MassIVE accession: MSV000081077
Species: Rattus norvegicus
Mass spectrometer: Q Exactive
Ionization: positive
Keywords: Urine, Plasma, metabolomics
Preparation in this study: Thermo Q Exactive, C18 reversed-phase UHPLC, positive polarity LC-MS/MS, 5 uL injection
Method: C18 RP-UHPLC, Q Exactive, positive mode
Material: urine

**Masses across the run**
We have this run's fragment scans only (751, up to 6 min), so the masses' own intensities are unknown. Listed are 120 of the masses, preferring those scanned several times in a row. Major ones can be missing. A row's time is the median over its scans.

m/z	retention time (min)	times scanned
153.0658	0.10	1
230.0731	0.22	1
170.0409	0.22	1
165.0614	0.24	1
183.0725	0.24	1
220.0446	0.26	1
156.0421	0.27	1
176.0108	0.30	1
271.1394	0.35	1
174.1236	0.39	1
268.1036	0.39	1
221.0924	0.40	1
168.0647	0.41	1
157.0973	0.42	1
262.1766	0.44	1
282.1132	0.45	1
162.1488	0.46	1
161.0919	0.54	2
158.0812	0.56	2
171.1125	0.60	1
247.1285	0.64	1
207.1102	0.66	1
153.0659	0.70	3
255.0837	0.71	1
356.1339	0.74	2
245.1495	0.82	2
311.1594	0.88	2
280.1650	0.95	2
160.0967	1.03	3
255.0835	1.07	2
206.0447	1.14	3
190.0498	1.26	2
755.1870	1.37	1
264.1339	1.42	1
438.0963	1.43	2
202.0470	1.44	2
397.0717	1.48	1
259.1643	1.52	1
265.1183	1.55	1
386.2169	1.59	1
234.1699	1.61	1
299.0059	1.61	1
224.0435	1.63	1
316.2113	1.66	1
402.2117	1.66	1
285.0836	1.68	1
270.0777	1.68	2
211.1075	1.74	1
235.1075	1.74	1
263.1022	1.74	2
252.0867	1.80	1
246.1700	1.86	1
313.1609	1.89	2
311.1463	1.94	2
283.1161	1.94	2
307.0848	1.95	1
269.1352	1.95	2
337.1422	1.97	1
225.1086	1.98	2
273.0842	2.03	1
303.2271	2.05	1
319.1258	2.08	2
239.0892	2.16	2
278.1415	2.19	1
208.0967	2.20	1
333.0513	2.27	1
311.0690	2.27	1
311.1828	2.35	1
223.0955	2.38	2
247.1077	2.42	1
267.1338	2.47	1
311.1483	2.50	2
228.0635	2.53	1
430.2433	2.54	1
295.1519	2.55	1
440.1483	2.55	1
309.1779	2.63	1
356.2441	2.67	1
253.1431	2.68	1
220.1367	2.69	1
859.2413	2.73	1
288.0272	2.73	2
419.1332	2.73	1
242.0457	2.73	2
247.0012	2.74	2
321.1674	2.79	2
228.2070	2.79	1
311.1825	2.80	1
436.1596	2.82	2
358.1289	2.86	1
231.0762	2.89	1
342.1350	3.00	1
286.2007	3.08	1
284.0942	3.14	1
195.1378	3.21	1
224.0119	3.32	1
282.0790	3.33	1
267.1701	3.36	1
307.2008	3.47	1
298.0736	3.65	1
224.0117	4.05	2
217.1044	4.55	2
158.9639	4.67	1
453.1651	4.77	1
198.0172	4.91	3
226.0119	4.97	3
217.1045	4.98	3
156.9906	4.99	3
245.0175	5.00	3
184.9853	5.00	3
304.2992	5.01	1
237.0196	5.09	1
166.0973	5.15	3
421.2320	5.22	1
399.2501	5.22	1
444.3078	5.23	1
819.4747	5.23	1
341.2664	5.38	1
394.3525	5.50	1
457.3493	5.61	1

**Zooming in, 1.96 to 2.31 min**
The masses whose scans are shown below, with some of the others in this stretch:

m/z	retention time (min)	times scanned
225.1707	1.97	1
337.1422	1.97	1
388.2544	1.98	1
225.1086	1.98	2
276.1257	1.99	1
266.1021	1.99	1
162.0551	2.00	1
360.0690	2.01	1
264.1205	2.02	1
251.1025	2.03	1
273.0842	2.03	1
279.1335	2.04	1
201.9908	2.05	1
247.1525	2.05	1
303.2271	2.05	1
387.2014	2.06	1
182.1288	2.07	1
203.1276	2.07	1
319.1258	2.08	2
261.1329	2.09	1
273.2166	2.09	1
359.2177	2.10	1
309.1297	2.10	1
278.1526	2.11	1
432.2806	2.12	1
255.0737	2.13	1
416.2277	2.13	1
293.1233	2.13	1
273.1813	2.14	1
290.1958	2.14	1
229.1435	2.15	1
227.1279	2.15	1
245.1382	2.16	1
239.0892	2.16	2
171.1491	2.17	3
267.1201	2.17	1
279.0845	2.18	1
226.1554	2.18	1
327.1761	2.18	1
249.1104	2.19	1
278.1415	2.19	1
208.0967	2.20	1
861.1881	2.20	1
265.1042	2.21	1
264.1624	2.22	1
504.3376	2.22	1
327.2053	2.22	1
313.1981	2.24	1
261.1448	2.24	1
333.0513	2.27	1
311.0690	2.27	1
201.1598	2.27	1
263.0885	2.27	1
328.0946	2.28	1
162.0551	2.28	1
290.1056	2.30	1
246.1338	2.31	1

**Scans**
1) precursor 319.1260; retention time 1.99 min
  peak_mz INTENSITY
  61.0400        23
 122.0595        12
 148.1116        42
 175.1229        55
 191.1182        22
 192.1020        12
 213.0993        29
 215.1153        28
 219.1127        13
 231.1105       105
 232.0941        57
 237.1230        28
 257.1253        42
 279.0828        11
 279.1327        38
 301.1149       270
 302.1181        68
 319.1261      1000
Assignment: C14H20N2NaO5+; most likely C14H20N2O5 as [M+Na]+. No structure assigned. Confidence 0.86. Likely class: Carboxylic acids and derivatives.
Peaks:
  319.1261 = precursor
  301.1149 = C14H18N2NaO4+ (H2O lost)
  257.1253 = C13H18N2NaO2+ (CH2O3 lost)
  237.1230 = C12H17N2O3+ (C2H3NaO2 lost)
  232.0941 = C11H15NNaO3+ (C3H5NO2 lost)
  231.1105 = C11H16N2NaO2+ (C3H4O3 lost)
  219.1127 = C12H15N2O2+
  215.1153 = C11H16N2NaO+
  213.0993 = C11H14N2NaO+
  192.1020 = C11H14NO2+
  191.1182 = C11H15N2O+
  175.1229 = C11H15N2+
  148.1116 = C10H14N+
  122.0595 = C7H8NO+
Ranked candidates for C14H20N2O5 [M+Na]+:
  CC(=O)NC(CCCCn1c(C=O)ccc1CO)C(=O)O (in silico), p=0.16
  CC=CC1CC(C(=O)O)N2C(=O)CC(O)C(NC(C)=O)C12, p=0.07
  CC(=O)NC(CCCC[n+]1cc([O-])ccc1CO)C(=O)O, p=0.03
  other, p=0.74

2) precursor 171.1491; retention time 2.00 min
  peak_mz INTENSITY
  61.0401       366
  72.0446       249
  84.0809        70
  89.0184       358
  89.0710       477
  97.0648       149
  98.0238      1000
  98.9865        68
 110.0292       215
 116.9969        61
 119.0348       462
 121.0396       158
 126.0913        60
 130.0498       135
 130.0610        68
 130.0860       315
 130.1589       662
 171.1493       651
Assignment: Best ion formula, uncertain: C9H19N2O+. This spectrum alone may not be enough to confirm it. Much of the strong signal is not assigned to this ion.

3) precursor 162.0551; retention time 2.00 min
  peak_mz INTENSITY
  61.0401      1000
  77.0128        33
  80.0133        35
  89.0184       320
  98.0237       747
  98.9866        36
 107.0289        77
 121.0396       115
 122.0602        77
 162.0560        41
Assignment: Ion formula C9H8NO2+; adduct and structure open. Another ion of the same compound would help confirm this. Much of the strong signal is not assigned to this ion.

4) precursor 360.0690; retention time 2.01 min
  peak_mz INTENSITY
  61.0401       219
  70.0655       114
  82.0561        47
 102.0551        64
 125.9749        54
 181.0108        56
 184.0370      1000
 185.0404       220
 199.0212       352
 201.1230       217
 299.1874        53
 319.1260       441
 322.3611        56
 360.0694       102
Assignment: Best ion formula, uncertain: C15H15NNaO8+. Confidence 0.51.
Peaks:
  360.0694 = precursor
  199.0212 = C6H8NaO6+
  184.0370 = C9H7NNaO2+
  181.0108 = C6H6NaO5+
  102.0551 = C4H8NO2+
  70.0655 = C4H8N+

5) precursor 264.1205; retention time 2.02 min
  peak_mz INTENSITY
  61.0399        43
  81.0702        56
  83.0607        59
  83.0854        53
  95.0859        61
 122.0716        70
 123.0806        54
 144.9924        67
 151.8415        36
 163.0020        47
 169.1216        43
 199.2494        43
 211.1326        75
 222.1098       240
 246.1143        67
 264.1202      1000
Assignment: Best ion formula, uncertain: C12H19NNaO4+. Confidence 0.66.
Peaks:
  264.1202 = precursor
  222.1098 = C10H17NNaO3+ (C2H2O lost)
  211.1326 = C12H19O3+ (NNaO lost)
  169.1216 = C10H17O2+ (C2H2NNaO2 lost)
  123.0806 = C8H11O+
  122.0716 = C8H10O+•
  95.0859 = C7H11+
  83.0854 = C6H11+
  81.0702 = C6H9+

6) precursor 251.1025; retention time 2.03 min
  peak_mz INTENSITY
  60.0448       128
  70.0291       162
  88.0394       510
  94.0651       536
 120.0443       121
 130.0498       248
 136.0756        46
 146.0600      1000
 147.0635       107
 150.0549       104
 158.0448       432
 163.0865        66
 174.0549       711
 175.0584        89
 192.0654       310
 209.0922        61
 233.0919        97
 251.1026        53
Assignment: [M+H]+ of C12H14N2O4; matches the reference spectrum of CC(=O)NC(CC(=O)c1ccccc1N)C(=O)O.
Peaks:
  251.1026 = precursor
  233.0919 = C12H13N2O3+ (H2O lost)
  209.0922 = C10H13N2O3+ (C2H2O lost)
  192.0654 = C10H10NO3+ (C2H5NO lost)
  174.0549 = C10H8NO2+ (C2H7NO2 lost)
  163.0865 = C9H11N2O+ (C3H4O3 lost)
  158.0448 = C6H8NO4+ (C6H7N lost)
  150.0549 = C8H8NO2+
  146.0600 = C9H8NO+
  136.0756 = C8H10NO+
  130.0498 = C5H8NO3+
  120.0443 = C7H6NO+
  94.0651 = C6H8N+
  88.0394 = C3H6NO2+
  70.0291 = C3H4NO+
  60.0448 = C2H6NO+

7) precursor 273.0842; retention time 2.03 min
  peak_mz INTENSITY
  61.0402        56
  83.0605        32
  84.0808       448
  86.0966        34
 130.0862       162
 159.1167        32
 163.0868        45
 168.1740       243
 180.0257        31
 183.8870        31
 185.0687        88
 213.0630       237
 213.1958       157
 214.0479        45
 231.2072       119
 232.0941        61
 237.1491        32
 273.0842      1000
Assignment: Elutes with scan 6, and the two masses fit one molecule, C12H14N2O4, as [M+H]+ there and [M+Na]+ here. That would make the ion C12H14N2NaO4+.
Peaks:
  273.0842 = precursor
  214.0479 = C10H9NNaO3+ (C2H5NO lost)
  213.0630 = C10H10N2NaO2+ (C2H4O2 lost)
  185.0687 = C9H10N2NaO+ (C3H4O3 lost)
  180.0257 = C6H7NNaO4+ (C6H7N lost)
  163.0868 = C9H11N2O+
  130.0862 = C6H12NO2+
  84.0808 = C5H10N+
  83.0605 = C4H7N2+

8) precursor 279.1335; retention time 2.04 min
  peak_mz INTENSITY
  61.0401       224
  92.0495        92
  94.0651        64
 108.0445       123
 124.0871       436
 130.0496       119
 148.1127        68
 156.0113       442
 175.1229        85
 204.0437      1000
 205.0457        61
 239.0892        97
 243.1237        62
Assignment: Best ion formula, uncertain: C14H19N2O4+. Another ion of the same compound would help confirm this.

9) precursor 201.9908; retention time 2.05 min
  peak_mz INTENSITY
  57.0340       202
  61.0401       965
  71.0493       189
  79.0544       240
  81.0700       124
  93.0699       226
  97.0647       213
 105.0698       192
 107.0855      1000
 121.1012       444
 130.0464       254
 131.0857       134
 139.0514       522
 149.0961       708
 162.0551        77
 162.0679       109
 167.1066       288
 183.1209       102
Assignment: Unassigned.

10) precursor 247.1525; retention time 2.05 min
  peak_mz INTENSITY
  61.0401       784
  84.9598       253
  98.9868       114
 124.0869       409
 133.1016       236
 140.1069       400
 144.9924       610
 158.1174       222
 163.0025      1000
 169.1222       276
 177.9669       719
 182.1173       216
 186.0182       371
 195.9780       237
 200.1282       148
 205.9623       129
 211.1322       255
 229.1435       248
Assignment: Best ion formula, uncertain: C12H23O5+. A better scan would help confirm this. Much of the strong signal is not assigned to this ion.

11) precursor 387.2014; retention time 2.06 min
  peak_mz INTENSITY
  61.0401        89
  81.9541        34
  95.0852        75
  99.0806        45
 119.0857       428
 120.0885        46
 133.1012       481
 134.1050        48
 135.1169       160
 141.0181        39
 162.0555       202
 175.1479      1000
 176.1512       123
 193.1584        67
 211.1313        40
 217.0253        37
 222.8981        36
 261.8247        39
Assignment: C19H31O8+; most likely C19H30O8 as [M+H]+. No structure assigned. Confidence 0.80.
Peaks:
  193.1584 = C13H21O+
  175.1479 = C13H19+
  135.1169 = C10H15+
  133.1012 = C10H13+
  119.0857 = C9H11+
  99.0806 = C6H11O+
  95.0852 = C7H11+

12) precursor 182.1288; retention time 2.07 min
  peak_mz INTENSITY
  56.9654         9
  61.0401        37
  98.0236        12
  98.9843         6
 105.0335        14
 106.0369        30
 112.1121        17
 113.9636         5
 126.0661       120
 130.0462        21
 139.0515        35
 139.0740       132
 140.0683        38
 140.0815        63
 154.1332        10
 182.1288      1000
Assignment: C9H16N3O+; most likely C9H15N3O as [M+H]+. No structure assigned. Confidence 0.86.
Peaks:
  182.1288 = precursor
  154.1332 = C8H16N3+ (CO lost)
  140.0815 = C6H10N3O+ (C3H6 lost)
  139.0740 = C6H9N3O+•
  126.0661 = C5H8N3O+ (C4H8 lost)
  112.1121 = C7H14N+ (C2H2N2O lost)

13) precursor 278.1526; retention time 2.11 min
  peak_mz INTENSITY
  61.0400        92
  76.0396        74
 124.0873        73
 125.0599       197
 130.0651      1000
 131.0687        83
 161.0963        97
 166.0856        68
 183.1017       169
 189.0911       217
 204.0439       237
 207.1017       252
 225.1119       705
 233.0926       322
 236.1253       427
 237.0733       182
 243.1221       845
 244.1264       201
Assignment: Low-mass fragments fit 130.0651 C9H8N+, 76.0396 C2H6NO2+.

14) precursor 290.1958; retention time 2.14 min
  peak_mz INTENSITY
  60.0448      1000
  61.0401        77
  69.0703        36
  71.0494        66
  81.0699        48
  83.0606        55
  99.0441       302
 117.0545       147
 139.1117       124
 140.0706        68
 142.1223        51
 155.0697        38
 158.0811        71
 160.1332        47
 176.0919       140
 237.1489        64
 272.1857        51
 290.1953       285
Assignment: C14H28NO5+; most likely C14H27NO5 as [M+H]+. No structure assigned. Confidence 0.80.
Peaks:
  290.1953 = precursor
  272.1857 = C14H26NO4+ (H2O lost)
  237.1489 = C14H21O3+ (2 H2O + NH3 lost)
  176.0919 = C7H14NO4+
  160.1332 = C8H18NO2+
  158.0811 = C7H12NO3+
  142.1223 = C8H16NO+
  140.0706 = C7H10NO2+
  139.1117 = C9H15O+
  117.0545 = C5H9O3+
  99.0441 = C5H7O2+
  81.0699 = C6H9+
  71.0494 = C4H7O+
  60.0448 = C2H6NO+

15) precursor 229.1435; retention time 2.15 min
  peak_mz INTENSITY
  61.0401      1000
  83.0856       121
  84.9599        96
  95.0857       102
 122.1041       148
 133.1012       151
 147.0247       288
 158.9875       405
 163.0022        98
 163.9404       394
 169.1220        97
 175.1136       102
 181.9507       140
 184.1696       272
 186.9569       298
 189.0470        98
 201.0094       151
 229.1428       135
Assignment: Ion formula C12H21O4+; adduct and structure open. A better scan would help confirm this. Much of the strong signal is not assigned to this ion.

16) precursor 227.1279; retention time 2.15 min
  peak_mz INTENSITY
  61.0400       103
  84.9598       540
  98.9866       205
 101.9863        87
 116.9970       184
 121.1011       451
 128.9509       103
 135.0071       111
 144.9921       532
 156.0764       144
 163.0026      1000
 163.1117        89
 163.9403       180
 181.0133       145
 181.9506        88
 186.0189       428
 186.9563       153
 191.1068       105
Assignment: Ion formula C12H19O4+; adduct and structure open. Another ion of the same compound would help confirm this. Much of the strong signal is not assigned to this ion.

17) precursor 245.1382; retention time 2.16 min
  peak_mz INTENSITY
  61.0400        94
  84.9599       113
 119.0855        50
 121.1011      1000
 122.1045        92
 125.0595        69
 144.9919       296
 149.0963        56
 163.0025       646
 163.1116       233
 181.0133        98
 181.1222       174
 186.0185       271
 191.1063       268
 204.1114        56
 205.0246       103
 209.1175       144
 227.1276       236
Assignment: C12H21O5+; most likely C12H20O5 as [M+H]+. No structure assigned. Confidence 0.96.
Peaks:
  227.1276 = C12H19O4+ (H2O lost)
  209.1175 = C12H17O3+ (2 H2O lost)
  191.1063 = C12H15O2+ (3 H2O lost)
  181.1222 = C11H17O2+ (CH2O2 + H2O lost)
  163.1116 = C11H15O+
  149.0963 = C10H13O+
  125.0595 = C7H9O2+
  121.1011 = C9H13+
  119.0855 = C9H11+

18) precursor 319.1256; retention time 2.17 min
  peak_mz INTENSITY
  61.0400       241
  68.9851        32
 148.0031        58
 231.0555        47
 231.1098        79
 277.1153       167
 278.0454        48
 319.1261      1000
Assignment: C14H20N2NaO5+; most likely C14H20N2O5 as [M+Na]+. No structure assigned. Confidence 0.77. Likely class: Carboxylic acids and derivatives. A better scan would help confirm this.
Peaks:
  319.1261 = precursor
  277.1153 = C12H18N2NaO4+ (C2H2O lost)
  231.1098 = C11H16N2NaO2+ (C3H4O3 lost)
Ranked candidates for C14H20N2O5 [M+Na]+:
  CC(=O)NC(CCCCn1c(C=O)ccc1CO)C(=O)O (in silico), p=0.13
  CC=CC1CC(C(=O)O)N2C(=O)CC(O)C(NC(C)=O)C12, p=0.06
  CC(=O)NC(CCCC[n+]1cc([O-])ccc1CO)C(=O)O, p=0.03
  other, p=0.78

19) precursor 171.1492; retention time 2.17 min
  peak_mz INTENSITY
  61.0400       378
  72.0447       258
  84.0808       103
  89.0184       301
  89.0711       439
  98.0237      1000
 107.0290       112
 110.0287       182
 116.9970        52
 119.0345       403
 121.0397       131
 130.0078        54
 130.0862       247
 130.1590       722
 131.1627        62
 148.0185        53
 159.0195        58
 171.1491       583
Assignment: Best ion formula, uncertain: C9H19N2O+. This spectrum alone may not be enough to confirm it. Much of the strong signal is not assigned to this ion.

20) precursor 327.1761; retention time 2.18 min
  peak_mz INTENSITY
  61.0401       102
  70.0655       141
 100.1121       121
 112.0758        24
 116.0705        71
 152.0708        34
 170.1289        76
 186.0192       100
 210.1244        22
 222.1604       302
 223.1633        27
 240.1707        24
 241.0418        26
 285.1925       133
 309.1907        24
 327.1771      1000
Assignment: Low-mass fragments fit 116.0705 C5H10NO2+, 112.0758 C6H10NO+, 100.1121 C6H14N+, 70.0655 C4H8N+.

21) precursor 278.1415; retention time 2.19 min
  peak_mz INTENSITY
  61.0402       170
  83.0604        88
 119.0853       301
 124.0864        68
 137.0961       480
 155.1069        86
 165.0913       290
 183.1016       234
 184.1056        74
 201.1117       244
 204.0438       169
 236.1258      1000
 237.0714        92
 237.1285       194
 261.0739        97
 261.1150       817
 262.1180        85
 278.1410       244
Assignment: C12H24NO4S+; most likely C12H20O4S as [M+NH4]+. No structure assigned. A better scan would help confirm this. Confidence 0.90.
Peaks:
  278.1410 = precursor
  261.1150 = C12H21O4S+ (NH3 lost)
  201.1117 = C10H17O4+ (C2H7NS lost)
  183.1016 = C10H15O3+
  165.0913 = C10H13O2+
  155.1069 = C9H15O2+
  137.0961 = C9H13O+
  119.0853 = C9H11+

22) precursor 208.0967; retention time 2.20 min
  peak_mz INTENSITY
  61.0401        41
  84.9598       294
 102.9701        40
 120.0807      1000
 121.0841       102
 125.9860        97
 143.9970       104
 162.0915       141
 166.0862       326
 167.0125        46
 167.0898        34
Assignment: N-acetylphenylalanine, CC(=O)NC(Cc1ccccc1)C(=O)O; C11H13NO3, [M+H]+. No standard was run. Confidence 0.92. Likely class: Carboxylic acids and derivatives.
Peaks:
  166.0862 = C9H12NO2+ (C2H2O lost)
  162.0915 = C10H12NO+ (CH2O2 lost)
  120.0807 = C8H10N+ phenylalanine immonium
Ranked candidates for C11H13NO3 [M+H]+:
  N-acetylphenylalanine, CC(=O)NC(Cc1ccccc1)C(=O)O, p=0.92
  other, p=0.08

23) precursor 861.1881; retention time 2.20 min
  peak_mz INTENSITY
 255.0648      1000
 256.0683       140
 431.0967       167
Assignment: Ion formula C42H37O20+; adduct and structure open. Confidence 0.97.
Peaks:
  431.0967 = C21H19O10+
  255.0648 = C15H11O4+
Ranked candidates for C21H18O10 [2M+H]+:
  O=C(O)C1OC(Oc2cc(O)c3c(=O)cc(-c4ccccc4)oc3c2)C(O)C(O)C1O, p=0.13
  daidzein-7-o-glucuronide, O=C(O)C1OC(Oc2ccc3c(=O)c(-c4ccc(O)cc4)coc3c2)C(O)C(O)C1O, p=0.11
  Daidzein 4'-O-glucuronide, O=C(O)C1OC(Oc2ccc(-c3coc4cc(O)ccc4c3=O)cc2)C(O)C(O)C1O, p=0.04
  other, p=0.72

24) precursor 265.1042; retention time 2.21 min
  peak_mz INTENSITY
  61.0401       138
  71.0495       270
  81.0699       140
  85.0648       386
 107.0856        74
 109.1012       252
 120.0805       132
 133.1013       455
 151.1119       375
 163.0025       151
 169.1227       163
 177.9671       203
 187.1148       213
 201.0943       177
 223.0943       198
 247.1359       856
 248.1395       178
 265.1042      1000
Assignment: Precursor loses C2H2O to 223.0943. Low-mass fragments fit 169.1227 C10H17O2+, 151.1119 C10H15O+, 133.1013 C10H13+, 120.0805 C8H10N+, 109.1012 C8H13+, 107.0856 C8H11+, 85.0648 C5H9O+, 81.0699 C6H9+, 71.0495 C4H7O+.

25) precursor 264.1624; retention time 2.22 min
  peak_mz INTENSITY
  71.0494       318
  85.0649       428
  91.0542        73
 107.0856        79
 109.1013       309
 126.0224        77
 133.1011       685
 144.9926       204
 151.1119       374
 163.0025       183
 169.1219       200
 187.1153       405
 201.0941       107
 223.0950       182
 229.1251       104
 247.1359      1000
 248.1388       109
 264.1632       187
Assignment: Best ion formula, uncertain: C12H26NO3S+. Confidence 0.65.
Peaks:
  264.1632 = precursor
  247.1359 = C12H23O3S+ (NH3 lost)
  229.1251 = C12H21O2S+ (H2O + NH3 lost)
  201.0941 = C10H17O2S+
  187.1153 = C10H19OS+ (C2H7NO2 lost)
  169.1219 = C10H17O2+
  151.1119 = C10H15O+
  133.1011 = C10H13+
  109.1013 = C8H13+
  107.0856 = C8H11+
  91.0542 = C7H7+
  85.0649 = C5H9O+
  71.0494 = C4H7O+

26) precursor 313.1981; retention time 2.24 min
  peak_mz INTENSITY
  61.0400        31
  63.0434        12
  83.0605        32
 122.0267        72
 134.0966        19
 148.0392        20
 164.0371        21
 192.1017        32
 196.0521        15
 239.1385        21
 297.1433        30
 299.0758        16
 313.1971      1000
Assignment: Low-mass fragments fit 134.0966 C9H12N+, 83.0605 C4H7N2+, 63.0434 C2H7O2+.

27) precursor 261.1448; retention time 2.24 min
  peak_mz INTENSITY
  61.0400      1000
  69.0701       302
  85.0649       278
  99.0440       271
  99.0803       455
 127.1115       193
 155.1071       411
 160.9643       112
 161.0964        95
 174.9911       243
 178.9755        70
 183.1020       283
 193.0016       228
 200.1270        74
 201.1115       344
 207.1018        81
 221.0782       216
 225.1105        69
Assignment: C11H21N2O5+; most likely C11H20N2O5 as [M+H]+. No structure assigned. Confidence 0.93.
Peaks:
  201.1115 = C10H17O4+ (CH4N2O lost)
  200.1270 = C10H18NO3+ (CH3NO2 lost)
  183.1020 = C10H15O3+ (CH6N2O2 lost)
  155.1071 = C9H15O2+
  127.1115 = C8H15O+
  99.0803 = C6H11O+
  99.0440 = C5H7O2+
  85.0649 = C5H9O+
  69.0701 = C5H9+

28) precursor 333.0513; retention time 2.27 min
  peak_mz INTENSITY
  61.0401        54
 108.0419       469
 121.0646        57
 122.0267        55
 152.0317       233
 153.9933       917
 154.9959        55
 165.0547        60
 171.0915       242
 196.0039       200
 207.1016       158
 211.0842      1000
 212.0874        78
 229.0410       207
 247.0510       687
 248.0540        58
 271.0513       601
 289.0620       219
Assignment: C13H14N2NaO5S+; most likely C13H14N2O5S as [M+Na]+. No structure assigned. Confidence 0.93.
Peaks:
  289.0620 = C12H14N2NaO3S+ (CO2 lost)
  271.0513 = C12H12N2NaO2S+ (CH2O3 lost)
  247.0510 = C10H12N2NaO2S+ (C3H2O3 lost)
  229.0410 = C10H10N2NaOS+
  211.0842 = C11H12N2NaO+
  196.0039 = C6H7NNaO3S+
  171.0915 = C11H11N2+
  165.0547 = C9H9O3+
  153.9933 = C4H5NNaO2S+
  152.0317 = C5H7NNaO3+
  122.0267 = C3H8NO2S+
  121.0646 = C8H9O+
  108.0419 = C4H7NNaO+

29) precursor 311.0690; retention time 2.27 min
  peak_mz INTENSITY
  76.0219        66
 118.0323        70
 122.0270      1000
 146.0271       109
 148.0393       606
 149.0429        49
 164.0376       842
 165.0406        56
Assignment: Comes out with scan 28, and the two masses fit one molecule, C13H14N2O5S, as [M+Na]+ there and [M+H]+ here. That would make the ion C13H15N2O5S+.
Peaks:
  164.0376 = C5H10NO3S+
  148.0393 = C8H6NO2+
  146.0271 = C5H8NO2S+
  122.0270 = C3H8NO2S+
  118.0323 = C4H8NOS+
  76.0219 = C2H6NS+

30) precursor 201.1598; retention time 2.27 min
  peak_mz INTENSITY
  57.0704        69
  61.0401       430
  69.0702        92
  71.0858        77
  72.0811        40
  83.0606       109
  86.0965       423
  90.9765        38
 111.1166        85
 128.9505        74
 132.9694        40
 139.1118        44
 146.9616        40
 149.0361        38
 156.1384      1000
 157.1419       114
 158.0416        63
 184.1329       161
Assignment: C10H21N2O2+; most likely C10H20N2O2 as [M+H]+. No structure assigned. Confidence 0.95.
Peaks:
  184.1329 = C10H18NO2+ (NH3 lost)
  156.1384 = C9H18NO+ (CH3NO lost)
  139.1118 = C9H15O+ (CH6N2O lost)
  111.1166 = C8H15+ (C2H6N2O2 lost)
  86.0965 = C5H12N+
  83.0606 = C4H7N2+
  72.0811 = C4H10N+
  71.0858 = C5H11+
  69.0702 = C5H9+
  57.0704 = C4H9+

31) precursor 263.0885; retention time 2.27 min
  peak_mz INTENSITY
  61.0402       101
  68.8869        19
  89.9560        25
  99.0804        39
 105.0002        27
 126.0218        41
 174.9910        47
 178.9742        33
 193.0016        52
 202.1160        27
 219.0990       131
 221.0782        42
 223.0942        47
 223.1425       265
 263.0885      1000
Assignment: Best ion formula, uncertain: C12H16NaO5+. Another ion of the same compound would help confirm this.

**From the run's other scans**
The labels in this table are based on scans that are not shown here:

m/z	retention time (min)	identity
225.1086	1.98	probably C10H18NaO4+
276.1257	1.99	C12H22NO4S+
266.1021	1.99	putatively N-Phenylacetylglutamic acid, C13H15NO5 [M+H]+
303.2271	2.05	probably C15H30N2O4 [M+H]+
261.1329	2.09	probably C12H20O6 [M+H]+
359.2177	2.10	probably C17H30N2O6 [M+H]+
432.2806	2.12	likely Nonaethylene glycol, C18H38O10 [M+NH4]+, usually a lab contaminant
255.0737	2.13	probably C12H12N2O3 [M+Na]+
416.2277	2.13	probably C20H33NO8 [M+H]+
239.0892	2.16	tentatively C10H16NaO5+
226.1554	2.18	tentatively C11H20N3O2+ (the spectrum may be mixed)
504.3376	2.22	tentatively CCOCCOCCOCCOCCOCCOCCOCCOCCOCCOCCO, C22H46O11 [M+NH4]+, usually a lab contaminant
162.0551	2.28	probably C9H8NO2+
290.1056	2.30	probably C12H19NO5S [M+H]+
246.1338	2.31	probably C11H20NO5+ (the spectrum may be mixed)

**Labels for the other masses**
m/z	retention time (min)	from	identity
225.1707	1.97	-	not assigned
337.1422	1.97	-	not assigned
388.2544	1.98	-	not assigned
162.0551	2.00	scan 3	probably C9H8NO2+ (the spectrum may be mixed)
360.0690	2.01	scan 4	tentatively C15H15NNaO8+
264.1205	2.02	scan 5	tentatively C12H19NNaO4+
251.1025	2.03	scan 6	putatively CC(=O)NC(CC(=O)c1ccccc1N)C(=O)O, C12H14N2O4 [M+H]+
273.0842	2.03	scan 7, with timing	probably [M+Na]+ of the molecule that gives 251.1025 (putatively CC(=O)NC(CC(=O)c1ccccc1N)C(=O)O)
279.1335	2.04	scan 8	tentatively C14H19N2O4+
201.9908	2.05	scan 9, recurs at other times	not assigned (perhaps background, or a peak's tail)
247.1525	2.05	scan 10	tentatively C12H23O5+ (the spectrum may be mixed)
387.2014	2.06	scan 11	probably C19H30O8 [M+H]+
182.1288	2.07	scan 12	probably C9H15N3O [M+H]+
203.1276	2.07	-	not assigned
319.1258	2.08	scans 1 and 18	probably C14H20N2O5 [M+Na]+
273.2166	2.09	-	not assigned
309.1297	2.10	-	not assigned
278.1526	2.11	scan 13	not assigned
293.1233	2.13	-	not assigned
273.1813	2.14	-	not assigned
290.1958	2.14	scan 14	probably C14H27NO5 [M+H]+
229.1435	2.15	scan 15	probably C12H21O4+ (the spectrum may be mixed)
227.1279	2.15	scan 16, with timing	probably [M+H-H2O]+ of the molecule that gives 245.1382 (C12H20O5)
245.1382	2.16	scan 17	probably C12H20O5 [M+H]+
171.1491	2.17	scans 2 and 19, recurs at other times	tentatively C9H19N2O+ (the spectrum may be mixed) (perhaps background, or a peak's tail)
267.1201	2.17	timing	probably [M+Na]+ of the molecule that gives 245.1382 (C12H20O5)
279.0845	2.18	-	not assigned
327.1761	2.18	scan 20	not assigned
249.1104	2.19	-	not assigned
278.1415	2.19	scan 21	probably C12H20O4S [M+NH4]+
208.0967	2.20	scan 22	N-acetylphenylalanine, C11H13NO3 [M+H]+
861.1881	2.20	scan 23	C42H37O20+
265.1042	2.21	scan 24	not assigned
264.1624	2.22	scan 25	tentatively C12H26NO3S+
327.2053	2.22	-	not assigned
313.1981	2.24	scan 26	not assigned
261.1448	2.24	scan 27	probably C11H20N2O5 [M+H]+
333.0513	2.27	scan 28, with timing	probably [M+Na]+ of the molecule that gives 311.0690 (C13H14N2O5S)
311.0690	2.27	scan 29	probably C13H14N2O5S [M+H]+
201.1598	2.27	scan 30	probably C10H20N2O2 [M+H]+
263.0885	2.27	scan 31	tentatively C12H16NaO5+
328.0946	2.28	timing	probably [M+NH4]+ of the molecule that gives 311.0690 (C13H14N2O5S)

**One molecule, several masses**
- At 2.03 min, 2 masses probably come from one molecule, putatively CC(=O)NC(CC(=O)c1ccccc1N)C(=O)O (C12H14N2O4): 251.1025 [M+H]+ and 273.0842 [M+Na]+.
- At 2.16 min, 3 masses probably come from one molecule, C12H20O5: 245.1382 [M+H]+, 267.1201 [M+Na]+ and 227.1279 [M+H-H2O]+.
- At 2.27 min, 3 masses probably come from one molecule, C13H14N2O5S: 311.0690 [M+H]+, 333.0513 [M+Na]+ and 328.0946 [M+NH4]+.